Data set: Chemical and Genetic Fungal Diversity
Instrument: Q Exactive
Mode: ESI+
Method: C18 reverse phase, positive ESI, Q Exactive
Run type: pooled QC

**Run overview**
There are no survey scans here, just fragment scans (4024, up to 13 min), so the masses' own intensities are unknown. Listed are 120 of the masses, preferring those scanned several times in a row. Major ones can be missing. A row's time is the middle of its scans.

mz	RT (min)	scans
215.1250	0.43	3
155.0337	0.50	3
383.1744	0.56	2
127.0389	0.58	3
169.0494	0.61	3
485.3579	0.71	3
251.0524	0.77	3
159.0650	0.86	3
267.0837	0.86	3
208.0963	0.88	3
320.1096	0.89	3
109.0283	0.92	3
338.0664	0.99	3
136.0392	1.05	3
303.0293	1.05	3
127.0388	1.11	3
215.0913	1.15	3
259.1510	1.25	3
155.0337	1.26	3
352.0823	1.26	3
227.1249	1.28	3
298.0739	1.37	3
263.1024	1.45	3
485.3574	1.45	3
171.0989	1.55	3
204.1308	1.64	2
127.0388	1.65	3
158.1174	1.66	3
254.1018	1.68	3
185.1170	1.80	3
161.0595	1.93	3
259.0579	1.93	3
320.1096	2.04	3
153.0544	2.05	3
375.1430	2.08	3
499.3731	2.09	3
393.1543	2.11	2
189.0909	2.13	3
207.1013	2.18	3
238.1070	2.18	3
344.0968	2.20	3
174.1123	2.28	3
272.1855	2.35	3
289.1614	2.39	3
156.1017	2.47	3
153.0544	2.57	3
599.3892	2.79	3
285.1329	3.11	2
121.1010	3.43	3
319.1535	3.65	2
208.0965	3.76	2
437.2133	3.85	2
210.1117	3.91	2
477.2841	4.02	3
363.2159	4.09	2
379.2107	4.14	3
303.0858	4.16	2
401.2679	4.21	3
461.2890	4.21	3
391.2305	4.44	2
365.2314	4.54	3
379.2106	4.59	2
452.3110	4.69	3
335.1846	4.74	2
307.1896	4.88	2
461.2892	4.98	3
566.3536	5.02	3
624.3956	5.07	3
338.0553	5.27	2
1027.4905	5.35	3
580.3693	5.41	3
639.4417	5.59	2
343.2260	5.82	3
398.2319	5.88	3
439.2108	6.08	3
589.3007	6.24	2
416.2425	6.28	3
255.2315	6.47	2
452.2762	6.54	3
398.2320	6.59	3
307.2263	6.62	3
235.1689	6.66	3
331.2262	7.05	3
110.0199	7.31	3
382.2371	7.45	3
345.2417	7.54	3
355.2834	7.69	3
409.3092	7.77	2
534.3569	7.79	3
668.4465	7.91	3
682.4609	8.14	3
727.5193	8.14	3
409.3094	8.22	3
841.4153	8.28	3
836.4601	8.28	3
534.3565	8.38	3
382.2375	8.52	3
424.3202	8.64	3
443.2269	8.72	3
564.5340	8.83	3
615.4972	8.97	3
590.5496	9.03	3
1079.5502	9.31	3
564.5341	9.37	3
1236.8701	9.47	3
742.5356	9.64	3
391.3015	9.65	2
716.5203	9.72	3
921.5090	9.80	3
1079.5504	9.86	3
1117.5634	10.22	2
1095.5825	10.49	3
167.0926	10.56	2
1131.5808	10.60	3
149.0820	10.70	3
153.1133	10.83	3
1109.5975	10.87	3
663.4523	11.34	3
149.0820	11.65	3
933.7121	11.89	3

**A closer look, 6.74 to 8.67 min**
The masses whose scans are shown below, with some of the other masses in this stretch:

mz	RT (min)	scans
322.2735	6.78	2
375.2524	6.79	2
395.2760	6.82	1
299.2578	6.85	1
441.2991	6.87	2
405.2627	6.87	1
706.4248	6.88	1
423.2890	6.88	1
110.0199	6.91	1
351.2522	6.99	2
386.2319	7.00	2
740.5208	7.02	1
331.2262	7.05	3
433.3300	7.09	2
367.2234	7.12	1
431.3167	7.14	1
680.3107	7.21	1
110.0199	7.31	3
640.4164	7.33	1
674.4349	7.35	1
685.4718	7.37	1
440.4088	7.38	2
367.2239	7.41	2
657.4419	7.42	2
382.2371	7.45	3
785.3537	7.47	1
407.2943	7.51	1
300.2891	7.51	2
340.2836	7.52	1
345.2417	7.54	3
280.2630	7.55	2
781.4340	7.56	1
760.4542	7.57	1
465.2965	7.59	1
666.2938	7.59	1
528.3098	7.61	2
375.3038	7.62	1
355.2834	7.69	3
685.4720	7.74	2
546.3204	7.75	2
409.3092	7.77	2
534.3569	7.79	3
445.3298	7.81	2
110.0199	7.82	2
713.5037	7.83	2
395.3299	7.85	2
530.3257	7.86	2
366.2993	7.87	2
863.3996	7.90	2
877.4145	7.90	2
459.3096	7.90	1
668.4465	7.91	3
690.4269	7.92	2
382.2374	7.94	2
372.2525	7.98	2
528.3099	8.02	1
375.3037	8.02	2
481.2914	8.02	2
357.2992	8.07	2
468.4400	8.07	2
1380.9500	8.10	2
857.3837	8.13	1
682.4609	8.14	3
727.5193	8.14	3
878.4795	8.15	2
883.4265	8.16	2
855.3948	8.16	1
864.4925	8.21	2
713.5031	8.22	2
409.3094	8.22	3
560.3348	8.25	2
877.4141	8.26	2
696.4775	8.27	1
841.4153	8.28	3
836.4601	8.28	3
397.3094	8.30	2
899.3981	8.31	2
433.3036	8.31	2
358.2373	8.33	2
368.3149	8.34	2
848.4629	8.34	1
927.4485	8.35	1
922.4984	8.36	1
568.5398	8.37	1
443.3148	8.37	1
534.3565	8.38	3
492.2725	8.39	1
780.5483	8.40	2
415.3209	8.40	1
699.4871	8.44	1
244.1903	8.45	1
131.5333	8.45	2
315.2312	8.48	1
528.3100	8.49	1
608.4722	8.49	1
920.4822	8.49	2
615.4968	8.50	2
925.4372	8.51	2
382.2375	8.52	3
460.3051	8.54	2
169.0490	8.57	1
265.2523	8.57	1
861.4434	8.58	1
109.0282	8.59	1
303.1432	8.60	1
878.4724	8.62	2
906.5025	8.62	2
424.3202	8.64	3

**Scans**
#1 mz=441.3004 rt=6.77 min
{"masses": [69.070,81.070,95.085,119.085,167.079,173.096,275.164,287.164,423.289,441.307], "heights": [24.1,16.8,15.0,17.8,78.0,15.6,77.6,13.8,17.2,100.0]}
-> Losses from the precursor: H2O to 423.289. Low-mass fragments fit 119.085 C9H11+, 95.085 C7H11+, 81.070 C6H9+, 69.070 C5H9+.

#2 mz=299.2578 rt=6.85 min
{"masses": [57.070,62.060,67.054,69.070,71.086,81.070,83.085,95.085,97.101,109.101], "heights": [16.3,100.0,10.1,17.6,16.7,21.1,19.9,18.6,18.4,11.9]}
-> Likely formula C18H34O3 ([M+H]+, ion C18H35O3+). Confidence 0.80. Class: Fatty Acyls.
Fragment ions: 109.101 C8H13+; 97.101 C7H13+; 95.085 C7H11+; 83.085 C6H11+; 81.070 C6H9+; 71.086 C5H11+; 69.070 C5H9+; 67.054 C5H7+; 57.070 C4H9+
Candidates for C18H34O3 [M+H]+, with the chance of each: 9-Oxooctadecanoic acid, CCCCCCCCCC(=O)CCCCCCCC(=O)O (46%); 10-Oxooctadecanoic acid, CCCCCCCCC(=O)CCCCCCCCC(=O)O (5%); FA 18:1+1O, CCCCCCCCC1OC1CCCCCCCC(=O)O (4%); not listed (45%)

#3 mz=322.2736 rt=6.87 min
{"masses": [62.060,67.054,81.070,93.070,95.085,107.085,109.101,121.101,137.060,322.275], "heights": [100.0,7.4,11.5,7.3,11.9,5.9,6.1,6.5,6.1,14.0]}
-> A weak lead: NAE 18:3, C20H35NO2, [M+H]+. Confidence 0.96.
Fragment ions: 322.275 precursor; 137.060 C8H9O2+; 121.101 C9H13+; 109.101 C8H13+; 107.085 C8H11+; 95.085 C7H11+; 93.070 C7H9+; 81.070 C6H9+; 67.054 C5H7+; 62.060 C2H8NO+

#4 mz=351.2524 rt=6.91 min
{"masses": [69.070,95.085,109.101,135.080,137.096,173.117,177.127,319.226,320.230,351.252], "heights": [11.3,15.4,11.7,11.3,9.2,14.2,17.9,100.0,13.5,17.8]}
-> Likely formula C21H34O4 ([M+H]+, ion C21H35O4+). Confidence 0.81.
Fragment ions: 351.252 precursor; 319.226 C20H31O3+ (loss of CH4O); 177.127 C12H17O+; 173.117 C9H17O3+; 137.096 C9H13O+; 135.080 C9H11O+; 109.101 C8H13+; 95.085 C7H11+; 69.070 C5H9+

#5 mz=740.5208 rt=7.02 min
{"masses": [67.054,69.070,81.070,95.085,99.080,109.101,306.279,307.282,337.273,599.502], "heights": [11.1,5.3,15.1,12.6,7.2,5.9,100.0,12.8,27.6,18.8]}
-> Likely formula C41H74NO8P ([M+H]+, ion C41H75NO8P+). Confidence 0.99.
Fragment ions: 599.502 C39H67O4+; 337.273 C21H37O3+; 306.279 C20H36NO+; 109.101 C8H13+; 99.080 C6H11O+; 95.085 C7H11+; 81.070 C6H9+; 69.070 C5H9+; 67.054 C5H7+

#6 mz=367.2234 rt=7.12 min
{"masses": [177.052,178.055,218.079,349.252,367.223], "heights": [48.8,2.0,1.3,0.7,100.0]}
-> Best ion formula, uncertain: C22H32NaO3+. Confidence 0.81. Class: Prenol lipids.
Fragment ions: 367.223 precursor; 177.052 C8H10NaO3+
Candidates for C22H32O3 [M+Na]+, with the chance of each: Tricycloalternarene 4a, COC1CCC(=O)C2=C1OC1(C)CC=C(C(C)CCC=C(C)C)C1C2 (19%); Tricycloalternarene 4b, COC1CCC2=C(CC3C(C(C)CCC=C(C)C)=CCC3(C)O2)C1=O (16%); not listed (65%)

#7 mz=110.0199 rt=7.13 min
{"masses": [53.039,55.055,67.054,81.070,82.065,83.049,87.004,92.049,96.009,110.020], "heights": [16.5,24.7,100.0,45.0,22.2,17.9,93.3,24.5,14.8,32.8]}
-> Reads as inorganic or metal-containing ion. A better scan would help confirm this. Confidence 0.89.

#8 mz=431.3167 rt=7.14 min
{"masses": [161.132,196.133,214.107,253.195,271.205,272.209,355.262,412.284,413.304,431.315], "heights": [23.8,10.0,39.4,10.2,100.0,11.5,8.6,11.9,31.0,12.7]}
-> Low-mass fragments fit 161.132 C12H17+.

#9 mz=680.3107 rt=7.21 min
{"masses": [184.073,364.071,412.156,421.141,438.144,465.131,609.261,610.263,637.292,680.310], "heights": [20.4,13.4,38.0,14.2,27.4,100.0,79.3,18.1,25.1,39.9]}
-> Unassigned.

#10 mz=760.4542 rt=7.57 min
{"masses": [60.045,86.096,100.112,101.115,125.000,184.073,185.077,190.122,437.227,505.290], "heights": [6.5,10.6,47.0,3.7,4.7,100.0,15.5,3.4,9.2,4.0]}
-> Low-mass fragments fit 100.112 C6H14N+, 86.096 C5H12N+, 60.045 C2H6NO+.

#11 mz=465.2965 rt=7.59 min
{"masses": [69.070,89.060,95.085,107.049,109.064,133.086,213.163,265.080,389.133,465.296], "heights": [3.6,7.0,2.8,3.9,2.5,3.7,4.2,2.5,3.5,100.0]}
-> Likely formula C23H45O7P ([M+H]+, ion C23H46O7P+). A better scan would help confirm this. Confidence 0.71.
Fragment ions: 465.296 precursor; 213.163 C16H21+; 133.086 C6H13O3+; 109.064 C7H9O+; 107.049 C7H7O+; 95.085 C7H11+; 89.060 C4H9O2+; 69.070 C5H9+
Candidates for C23H45O7P [M+H]+, with the chance of each: CCCCCCCCC=CCCCCCCCC(=O)OCC(O)COP(=O)(O)OCC (17%); CCCCCCCCC=CCCCCCCCC(=O)OCC(O)COP(=O)(OC)OC (4%); not listed (79%)

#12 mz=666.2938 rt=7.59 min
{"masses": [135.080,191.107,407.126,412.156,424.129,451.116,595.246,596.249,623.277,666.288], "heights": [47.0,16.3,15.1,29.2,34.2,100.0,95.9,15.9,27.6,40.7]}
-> Low-mass fragments fit 135.080 C9H11O+.

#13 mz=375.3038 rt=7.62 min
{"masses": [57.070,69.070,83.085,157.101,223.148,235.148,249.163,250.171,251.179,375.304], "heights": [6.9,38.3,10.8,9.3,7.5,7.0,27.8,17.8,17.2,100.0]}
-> Low-mass fragments fit 157.101 C12H13+, 83.085 C6H11+, 69.070 C5H9+, 57.070 C4H9+.

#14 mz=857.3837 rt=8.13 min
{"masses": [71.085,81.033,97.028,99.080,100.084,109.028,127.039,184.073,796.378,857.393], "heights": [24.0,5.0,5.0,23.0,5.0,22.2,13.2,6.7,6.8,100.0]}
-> Low-mass fragments fit 127.039 C6H7O3+, 109.028 C6H5O2+, 99.080 C6H11O+, 97.028 C5H5O2+, 81.033 C5H5O+, 71.085 C5H11+.

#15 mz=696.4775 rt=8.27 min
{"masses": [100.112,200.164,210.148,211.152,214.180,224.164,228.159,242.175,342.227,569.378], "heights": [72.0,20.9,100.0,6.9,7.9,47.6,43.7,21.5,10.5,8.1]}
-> Level 3: related to the [M+H]+ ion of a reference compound, CCC(C)C1C(=O)OC(C(C)C)C(=O)N(C)C(C(C)C)C(=O)OC(C(C)C)C(=O)N(C)C(C(C)C)C(=O)OC(CC(C)C)C(=O)N1C, with +C2H4 (+28.0313 Da). So [M+H]+ of C37H65N3O9.
Fragment ions: 569.378 C30H53N2O8+; 342.227 C18H32NO5+; 242.175 C13H24NO3+; 228.159 C12H22NO3+; 224.164 C13H22NO2+; 214.180 C12H24NO2+; 210.148 C12H20NO2+; 200.164 C11H22NO2+; 100.112 C6H14N+

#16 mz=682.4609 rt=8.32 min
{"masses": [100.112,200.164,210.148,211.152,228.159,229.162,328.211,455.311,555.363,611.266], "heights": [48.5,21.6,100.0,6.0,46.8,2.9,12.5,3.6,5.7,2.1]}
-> C36H63N3O9, seen as [M+H]+. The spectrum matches Enniatin A, CN1C(=O)C(C(C)C)OC(=O)C(C(C)CC)N(C)C(=O)C(C(C)C)OC(=O)C(C(C)CC)N(C)C(=O)C(C(C)C)OC(=O)C1C(C)CC (MSI level 2). Stereochemistry is not determined. (Organic acids and derivatives / Peptidomimetics).
Fragment ions: 555.363 C29H51N2O8+; 455.311 C24H43N2O6+; 328.211 C17H30NO5+; 228.159 C12H22NO3+; 210.148 C12H20NO2+; 200.164 C11H22NO2+; 100.112 C6H14N+

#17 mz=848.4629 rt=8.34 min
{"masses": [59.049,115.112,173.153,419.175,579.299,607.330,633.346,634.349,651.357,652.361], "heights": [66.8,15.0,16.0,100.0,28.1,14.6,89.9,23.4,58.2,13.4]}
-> Low-mass fragments fit 173.153 C10H21O2+, 115.112 C7H15O+, 59.049 C3H7O+.

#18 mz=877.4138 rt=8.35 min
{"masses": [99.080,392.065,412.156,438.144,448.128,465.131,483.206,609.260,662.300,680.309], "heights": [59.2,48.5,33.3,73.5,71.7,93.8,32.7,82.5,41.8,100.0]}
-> Low-mass fragments fit 99.080 C6H11O+.

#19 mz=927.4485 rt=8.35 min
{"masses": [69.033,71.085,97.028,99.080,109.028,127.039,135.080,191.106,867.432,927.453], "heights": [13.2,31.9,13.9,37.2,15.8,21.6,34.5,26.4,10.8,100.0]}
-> Best ion formula, uncertain: C44H70NaO19+. The selected precursor is its M+2 isotope peak. Confidence 0.66.

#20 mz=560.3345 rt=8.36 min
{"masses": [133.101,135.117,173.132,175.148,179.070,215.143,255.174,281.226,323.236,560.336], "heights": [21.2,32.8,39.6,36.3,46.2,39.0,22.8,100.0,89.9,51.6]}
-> Best ion formula, uncertain: C35H46NO5+. A better scan would help confirm this. Confidence 0.64.
Fragment ions: 560.336 precursor; 323.236 C23H31O+; 281.226 C21H29+; 255.174 C18H23O+; 215.143 C15H19O+; 179.070 C10H11O3+; 175.148 C13H19+; 173.132 C13H17+; 135.117 C10H15+; 133.101 C10H13+

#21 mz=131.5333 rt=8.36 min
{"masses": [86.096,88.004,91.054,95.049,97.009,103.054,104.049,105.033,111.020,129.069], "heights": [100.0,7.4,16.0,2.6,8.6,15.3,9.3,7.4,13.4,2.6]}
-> Unassigned.

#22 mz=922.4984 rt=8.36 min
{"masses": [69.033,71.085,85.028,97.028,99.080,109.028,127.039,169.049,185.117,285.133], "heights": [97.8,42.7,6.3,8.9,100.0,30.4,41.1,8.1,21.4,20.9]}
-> Best ion formula, uncertain: C44H76NO19+. Confidence 0.56.
Fragment ions: 285.133 C14H21O6+; 185.117 C10H17O3+; 169.049 C8H9O4+; 127.039 C6H7O3+; 109.028 C6H5O2+; 99.080 C6H11O+; 97.028 C5H5O2+; 85.028 C4H5O2+; 71.085 C5H11+; 69.033 C4H5O+

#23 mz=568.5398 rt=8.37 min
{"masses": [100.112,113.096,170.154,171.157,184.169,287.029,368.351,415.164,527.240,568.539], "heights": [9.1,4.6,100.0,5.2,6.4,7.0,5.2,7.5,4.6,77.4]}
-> Tentative formulas, best first: C34H70N3O3+, score 0.72. The first would be C34H69N3O3 as [M+H]+. If C34H70N3O3+: assigned ions: 368.351 C23H46NO2+, 184.169 C11H22NO+, 170.154 C10H20NO+, 113.096 C7H13O+, 100.112 C6H14N+.

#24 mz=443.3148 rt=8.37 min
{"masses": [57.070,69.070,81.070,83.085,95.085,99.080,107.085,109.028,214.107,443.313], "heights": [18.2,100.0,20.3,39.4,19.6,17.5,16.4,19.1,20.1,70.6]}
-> Ion formula C28H43O4+; adduct and structure open. Confidence 1.00.
Fragment ions: 443.313 precursor; 109.028 C6H5O2+; 107.085 C8H11+; 99.080 C6H11O+; 95.085 C7H11+; 83.085 C6H11+; 81.070 C6H9+; 69.070 C5H9+; 57.070 C4H9+

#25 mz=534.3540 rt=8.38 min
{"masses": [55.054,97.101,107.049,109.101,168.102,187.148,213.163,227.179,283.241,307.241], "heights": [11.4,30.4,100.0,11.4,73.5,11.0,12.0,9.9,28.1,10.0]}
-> Tentative formulas, best first: C27H53NO7P+, score 0.80; C29H48N3O6+, score 0.15. The first would be C27H52NO7P as [M+H]+. If C27H53NO7P+: fragments: 283.241 C21H31+, 227.179 C17H23+, 213.163 C16H21+, 187.148 C14H19+, 168.102 C9H14NO2+, 109.101 C8H13+, 107.049 C7H7O+, 97.101 C7H13+, 55.054 C4H7+.

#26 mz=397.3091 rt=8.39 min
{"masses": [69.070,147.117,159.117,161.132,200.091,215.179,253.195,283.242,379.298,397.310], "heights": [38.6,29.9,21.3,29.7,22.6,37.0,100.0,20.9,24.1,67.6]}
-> Ion formula C27H41O2+; adduct and structure open. Confidence 1.00.
Fragment ions: 397.310 precursor; 379.298 C27H39O+ (loss of H2O); 283.242 C21H31+; 253.195 C19H25+; 215.179 C16H23+; 161.132 C12H17+; 159.117 C12H15+; 147.117 C11H15+; 69.070 C5H9+

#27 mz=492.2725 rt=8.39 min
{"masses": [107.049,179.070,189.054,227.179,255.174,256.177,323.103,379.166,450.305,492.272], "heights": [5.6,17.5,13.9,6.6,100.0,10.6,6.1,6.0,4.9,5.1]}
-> Best ion formula, uncertain: C30H38NO5+. Confidence 0.59.
Fragment ions: 492.272 precursor; 255.174 C18H23O+; 227.179 C17H23+; 189.054 C11H9O3+; 179.070 C10H11O3+; 107.049 C7H7O+

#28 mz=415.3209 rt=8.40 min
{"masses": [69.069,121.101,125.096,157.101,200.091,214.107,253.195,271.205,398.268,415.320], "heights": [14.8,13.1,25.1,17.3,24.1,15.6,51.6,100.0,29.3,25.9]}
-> [M+H]+ of C27H42O3. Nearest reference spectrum diosgenin, CC12CCC(O)CC1=CCC1C2CCC2(C)C1CC1OC3(CCC(C)CO3)C(C)C12; the fit is partial, so an isomer is as likely. Compound class: Prenol lipids.
Fragment ions: 415.320 precursor; 271.205 C19H27O+; 253.195 C19H25+; 157.101 C12H13+; 125.096 C8H13O+; 121.101 C9H13+

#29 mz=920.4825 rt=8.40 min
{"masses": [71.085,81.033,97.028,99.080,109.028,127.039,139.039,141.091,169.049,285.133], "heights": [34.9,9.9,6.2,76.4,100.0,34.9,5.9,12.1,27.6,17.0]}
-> Likely formula C44H70O19 ([M+NH4]+, ion C44H74NO19+). Confidence 0.92. Class: Saccharolipids.
Fragment ions: 285.133 C14H21O6+; 169.049 C8H9O4+; 141.091 C8H13O2+; 139.039 C7H7O3+; 127.039 C6H7O3+; 109.028 C6H5O2+; 99.080 C6H11O+; 97.028 C5H5O2+; 81.033 C5H5O+; 71.085 C5H11+

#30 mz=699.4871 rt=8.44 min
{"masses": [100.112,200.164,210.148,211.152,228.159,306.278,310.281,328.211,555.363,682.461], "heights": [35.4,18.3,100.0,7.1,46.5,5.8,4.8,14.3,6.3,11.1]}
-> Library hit: Enniatin A; C36H63N3O9; [M+NH4]+; CCC(C)C1C(=O)OC(C(C)C)C(=O)N(C)C(C(C)CC)C(=O)OC(C(C)C)C(=O)N(C)C(C(C)CC)C(=O)OC(C(C)C)C(=O)N1C. Stereochemistry is not determined. Compound class: Peptidomimetics.
Fragment ions: 682.461 C36H64N3O9+ (loss of NH3); 555.363 C29H51N2O8+; 328.211 C17H30NO5+; 228.159 C12H22NO3+; 210.148 C12H20NO2+; 200.164 C11H22NO2+; 100.112 C6H14N+

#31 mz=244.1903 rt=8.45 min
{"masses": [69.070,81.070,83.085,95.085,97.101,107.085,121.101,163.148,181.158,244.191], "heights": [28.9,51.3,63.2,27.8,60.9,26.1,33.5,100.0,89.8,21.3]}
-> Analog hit: Brassylic acid | O=C(O)CCCCCCCCCCCC(=O)O | [M+H]+ | delta -0.9840 | +HN -O. Ion C13H26NO3+, neutral C13H25NO3. Probably O replaced by NH (such as acid to amide); the site is not known. The link is tentative.
Fragment ions: 244.191 precursor; 181.158 C12H21O+ (loss of CH5NO2); 163.148 C12H19+; 121.101 C9H13+; 107.085 C8H11+; 97.101 C7H13+; 95.085 C7H11+; 83.085 C6H11+; 81.070 C6H9+; 69.070 C5H9+

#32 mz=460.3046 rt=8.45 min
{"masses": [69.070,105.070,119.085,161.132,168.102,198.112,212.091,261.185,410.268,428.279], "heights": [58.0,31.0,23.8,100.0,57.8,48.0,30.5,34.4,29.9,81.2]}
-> Ion formula C27H42NO5+; adduct and structure open. Confidence 0.92.
Fragment ions: 428.279 C26H38NO4+ (loss of CH4O); 410.268 C26H36NO3+; 261.185 C17H25O2+; 212.091 C10H14NO4+; 198.112 C10H16NO3+; 168.102 C9H14NO2+; 161.132 C12H17+; 119.085 C9H11+; 105.070 C8H9+; 69.070 C5H9+

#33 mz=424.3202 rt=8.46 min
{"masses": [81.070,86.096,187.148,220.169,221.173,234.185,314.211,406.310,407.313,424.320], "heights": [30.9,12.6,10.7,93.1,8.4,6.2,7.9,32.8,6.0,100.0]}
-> Ion formula C28H42NO2+; adduct and structure open. Confidence 0.93.
Fragment ions: 424.320 precursor; 406.310 C28H40NO+ (loss of H2O); 314.211 C20H28NO2+; 234.185 C15H24NO+; 220.169 C14H22NO+; 187.148 C14H19+; 86.096 C5H12N+; 81.070 C6H9+

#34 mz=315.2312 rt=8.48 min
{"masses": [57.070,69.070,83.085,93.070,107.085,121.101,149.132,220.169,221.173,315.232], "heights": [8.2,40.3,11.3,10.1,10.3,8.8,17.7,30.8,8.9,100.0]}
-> Ion formula C21H31O2+; adduct and structure open. Confidence 1.00.
Fragment ions: 315.232 precursor; 149.132 C11H17+; 121.101 C9H13+; 107.085 C8H11+; 93.070 C7H9+; 83.085 C6H11+; 69.070 C5H9+; 57.070 C4H9+

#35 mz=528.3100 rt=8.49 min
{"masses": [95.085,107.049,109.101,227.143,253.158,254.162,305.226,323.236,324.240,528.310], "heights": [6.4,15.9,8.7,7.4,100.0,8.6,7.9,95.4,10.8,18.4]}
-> Ion formula C34H42NO4+; adduct and structure open. Confidence 0.94.
Fragment ions: 528.310 precursor; 323.236 C23H31O+; 305.226 C23H29+; 253.158 C18H21O+; 227.143 C16H19O+; 109.101 C8H13+; 107.049 C7H7O+; 95.085 C7H11+

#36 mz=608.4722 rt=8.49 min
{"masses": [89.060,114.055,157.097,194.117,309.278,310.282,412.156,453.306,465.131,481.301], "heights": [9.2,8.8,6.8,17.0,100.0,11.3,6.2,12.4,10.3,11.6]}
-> Likely formula C32H62O9 ([M+NH4]+, ion C32H66NO9+). Confidence 1.00. Class: Fatty Acyls.
Fragment ions: 453.306 C22H45O9+; 309.278 C20H37O2+; 194.117 C11H16NO2+
Candidates for C32H62O9 [M+NH4]+, with the chance of each: CCCCCCCCC=CCCCCCCCC(=O)OCCOCCOCCOCCOCCOCCOCCO (in silico) (18%); not listed (82%)

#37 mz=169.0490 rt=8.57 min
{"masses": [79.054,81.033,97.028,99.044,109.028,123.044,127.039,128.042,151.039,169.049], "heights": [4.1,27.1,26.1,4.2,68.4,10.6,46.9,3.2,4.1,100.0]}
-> Ion formula C8H9O4+; adduct and structure open. Possibly formed in the source. Confidence 0.99.
Fragment ions: 169.049 precursor; 151.039 C8H7O3+ (loss of H2O); 127.039 C6H7O3+ (loss of C2H2O); 123.044 C7H7O2+ (loss of CH2O2); 109.028 C6H5O2+ (loss of C2H4O2); 99.044 C5H7O2+ (loss of C3H2O2); 97.028 C5H5O2+ (loss of C3H4O2); 81.033 C5H5O+ (loss of C3H4O3); 79.054 C6H7+ (loss of C2H2O4)

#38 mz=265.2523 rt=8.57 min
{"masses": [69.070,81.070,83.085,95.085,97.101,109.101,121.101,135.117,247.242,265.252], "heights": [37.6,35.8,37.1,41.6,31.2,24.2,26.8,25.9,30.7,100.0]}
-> Lipid FA 18:1 (C18H34O2, [M+H-H2O]+), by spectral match. Class: fatty acid.
Fragment ions: 265.252 precursor; 247.242 C18H31+ (loss of H2O); 135.117 C10H15+; 121.101 C9H13+; 109.101 C8H13+; 97.101 C7H13+; 95.085 C7H11+; 83.085 C6H11+; 81.070 C6H9+; 69.070 C5H9+

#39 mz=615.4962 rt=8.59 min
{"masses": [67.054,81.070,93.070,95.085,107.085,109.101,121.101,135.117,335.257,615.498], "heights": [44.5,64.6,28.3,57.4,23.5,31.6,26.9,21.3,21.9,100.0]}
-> Likely formula C39H66O5 ([M+H]+, ion C39H67O5+). Confidence 0.96. Class: Glycerolipids.
Fragment ions: 615.498 precursor; 335.257 C21H35O3+; 135.117 C10H15+; 121.101 C9H13+; 109.101 C8H13+; 107.085 C8H11+; 95.085 C7H11+; 93.070 C7H9+; 81.070 C6H9+; 67.054 C5H7+

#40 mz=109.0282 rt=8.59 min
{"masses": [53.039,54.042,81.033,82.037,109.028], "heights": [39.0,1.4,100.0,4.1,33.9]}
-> Ion formula C6H5O2+; adduct and structure open. Confidence 1.00.
Fragment ions: 109.028 precursor; 81.033 C5H5O+ (loss of CO); 53.039 C4H5+ (loss of C2O2)

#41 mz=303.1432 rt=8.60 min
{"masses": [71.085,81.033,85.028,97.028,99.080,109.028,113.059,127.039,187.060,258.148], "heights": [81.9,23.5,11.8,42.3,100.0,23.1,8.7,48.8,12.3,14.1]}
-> Ion formula C14H23O7+; adduct and structure open. Confidence 0.99.
Fragment ions: 187.060 C8H11O5+; 127.039 C6H7O3+; 113.059 C6H9O2+; 109.028 C6H5O2+; 99.080 C6H11O+; 97.028 C5H5O2+; 85.028 C4H5O2+; 81.033 C5H5O+; 71.085 C5H11+

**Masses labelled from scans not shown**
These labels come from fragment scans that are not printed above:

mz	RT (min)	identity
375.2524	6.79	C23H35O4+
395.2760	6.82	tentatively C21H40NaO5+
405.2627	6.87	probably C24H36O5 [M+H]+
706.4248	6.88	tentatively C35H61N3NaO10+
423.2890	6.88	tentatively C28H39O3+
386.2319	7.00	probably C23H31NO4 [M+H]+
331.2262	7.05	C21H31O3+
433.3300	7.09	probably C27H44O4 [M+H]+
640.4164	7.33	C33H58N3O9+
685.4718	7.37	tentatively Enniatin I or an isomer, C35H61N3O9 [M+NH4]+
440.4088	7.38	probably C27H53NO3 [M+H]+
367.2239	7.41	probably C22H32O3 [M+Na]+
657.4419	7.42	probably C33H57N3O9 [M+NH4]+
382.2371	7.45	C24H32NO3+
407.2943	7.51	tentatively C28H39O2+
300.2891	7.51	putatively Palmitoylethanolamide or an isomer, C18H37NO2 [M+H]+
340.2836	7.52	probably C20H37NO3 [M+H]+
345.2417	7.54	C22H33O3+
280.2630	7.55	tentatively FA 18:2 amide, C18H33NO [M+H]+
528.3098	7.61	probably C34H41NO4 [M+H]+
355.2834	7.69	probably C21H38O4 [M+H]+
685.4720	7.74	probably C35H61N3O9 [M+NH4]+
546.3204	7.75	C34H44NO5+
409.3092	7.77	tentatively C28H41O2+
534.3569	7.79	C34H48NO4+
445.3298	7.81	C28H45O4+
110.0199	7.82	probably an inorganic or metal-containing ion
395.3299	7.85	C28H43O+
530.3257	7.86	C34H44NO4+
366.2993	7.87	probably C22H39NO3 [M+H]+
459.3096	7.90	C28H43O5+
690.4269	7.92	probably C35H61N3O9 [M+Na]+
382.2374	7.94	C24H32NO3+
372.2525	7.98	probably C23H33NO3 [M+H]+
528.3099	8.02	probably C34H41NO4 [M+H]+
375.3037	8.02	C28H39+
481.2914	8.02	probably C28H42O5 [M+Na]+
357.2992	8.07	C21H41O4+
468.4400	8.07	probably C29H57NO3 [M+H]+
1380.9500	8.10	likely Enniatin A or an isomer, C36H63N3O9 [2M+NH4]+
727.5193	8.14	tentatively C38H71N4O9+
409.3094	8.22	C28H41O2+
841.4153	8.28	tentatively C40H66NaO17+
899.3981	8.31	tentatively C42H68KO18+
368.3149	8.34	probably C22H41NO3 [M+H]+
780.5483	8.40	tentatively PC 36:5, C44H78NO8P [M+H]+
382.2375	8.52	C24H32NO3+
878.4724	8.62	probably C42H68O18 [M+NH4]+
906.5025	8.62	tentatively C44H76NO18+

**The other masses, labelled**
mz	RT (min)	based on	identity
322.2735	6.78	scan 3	tentatively NAE 18:3, C20H35NO2 [M+H]+
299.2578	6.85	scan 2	probably C18H34O3 [M+H]+
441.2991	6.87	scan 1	unknown
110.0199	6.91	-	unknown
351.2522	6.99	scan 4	probably C21H34O4 [M+H]+
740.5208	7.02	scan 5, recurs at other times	probably C41H74NO8P [M+H]+ (perhaps background, or a peak's tail)
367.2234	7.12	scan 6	tentatively C22H32NaO3+
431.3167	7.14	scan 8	unknown
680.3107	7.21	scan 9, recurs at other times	unknown (perhaps background, or a peak's tail)
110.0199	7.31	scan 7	probably an inorganic or metal-containing ion
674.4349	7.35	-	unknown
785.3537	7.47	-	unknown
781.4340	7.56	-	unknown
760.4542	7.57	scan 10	unknown
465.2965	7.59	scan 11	probably C23H45O7P [M+H]+
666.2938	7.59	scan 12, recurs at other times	unknown (perhaps background, or a peak's tail)
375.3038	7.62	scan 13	unknown
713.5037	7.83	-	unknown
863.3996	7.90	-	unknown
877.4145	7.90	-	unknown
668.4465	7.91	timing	probably [M+H]+ of the molecule that gives 690.4269 (C35H61N3O9)
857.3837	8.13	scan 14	unknown
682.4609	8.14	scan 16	putatively Enniatin A or an isomer, C36H63N3O9 [M+H]+
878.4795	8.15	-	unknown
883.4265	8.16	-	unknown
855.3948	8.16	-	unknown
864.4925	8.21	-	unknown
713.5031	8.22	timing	probably [M+NH4]+ of the molecule that gives 696.4775 (C37H65N3O9)
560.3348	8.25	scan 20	tentatively C35H46NO5+
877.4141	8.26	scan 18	unknown
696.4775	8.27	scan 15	probably C37H65N3O9 [M+H]+
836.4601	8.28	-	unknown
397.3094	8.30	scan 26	C27H41O2+
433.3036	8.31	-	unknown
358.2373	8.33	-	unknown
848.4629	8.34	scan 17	unknown
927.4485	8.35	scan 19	perhaps an isotope peak of C44H70NaO19+
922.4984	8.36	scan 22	tentatively C44H76NO19+
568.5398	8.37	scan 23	unknown
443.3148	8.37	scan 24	C28H43O4+
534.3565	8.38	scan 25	unknown
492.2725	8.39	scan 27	tentatively C30H38NO5+
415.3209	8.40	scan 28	tentatively diosgenin or an isomer, C27H42O3 [M+H]+
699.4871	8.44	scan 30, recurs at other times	putatively Enniatin A or an isomer, C36H63N3O9 [M+NH4]+ (perhaps background, or a peak's tail)
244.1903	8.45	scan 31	probably C13H25NO3 [M+H]+
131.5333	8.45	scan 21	unknown
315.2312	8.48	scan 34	C21H31O2+
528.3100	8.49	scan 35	C34H42NO4+
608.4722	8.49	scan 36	probably C32H62O9 [M+NH4]+
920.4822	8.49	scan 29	probably C44H70O19 [M+NH4]+
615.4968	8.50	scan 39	probably C39H66O5 [M+H]+
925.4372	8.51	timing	probably [M+Na]+ of the molecule that gives 920.4822 (C44H70O19)
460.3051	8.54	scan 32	C27H42NO5+
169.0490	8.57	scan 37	C8H9O4+
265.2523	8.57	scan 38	putatively FA 18:1, C18H34O2 [M+H-H2O]+
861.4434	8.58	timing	probably [M+H]+ of the molecule that gives 878.4724 (C42H68O18)
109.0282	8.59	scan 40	C6H5O2+
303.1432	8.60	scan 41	C14H23O7+
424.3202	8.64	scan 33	C28H42NO2+

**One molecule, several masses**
- At 7.92 min, 2 masses probably come from one molecule, C35H61N3O9: 690.4269 [M+Na]+ and 668.4465 [M+H]+.
- At 8.27 min, 2 masses probably come from one molecule, C37H65N3O9: 696.4775 [M+H]+ and 713.5031 [M+NH4]+.
- At 8.49 min, 2 masses probably come from one molecule, C44H70O19: 920.4822 [M+NH4]+ and 925.4372 [M+Na]+.
- At 8.62 min, 2 masses probably come from one molecule, C42H68O18: 878.4724 [M+NH4]+ and 861.4434 [M+H]+.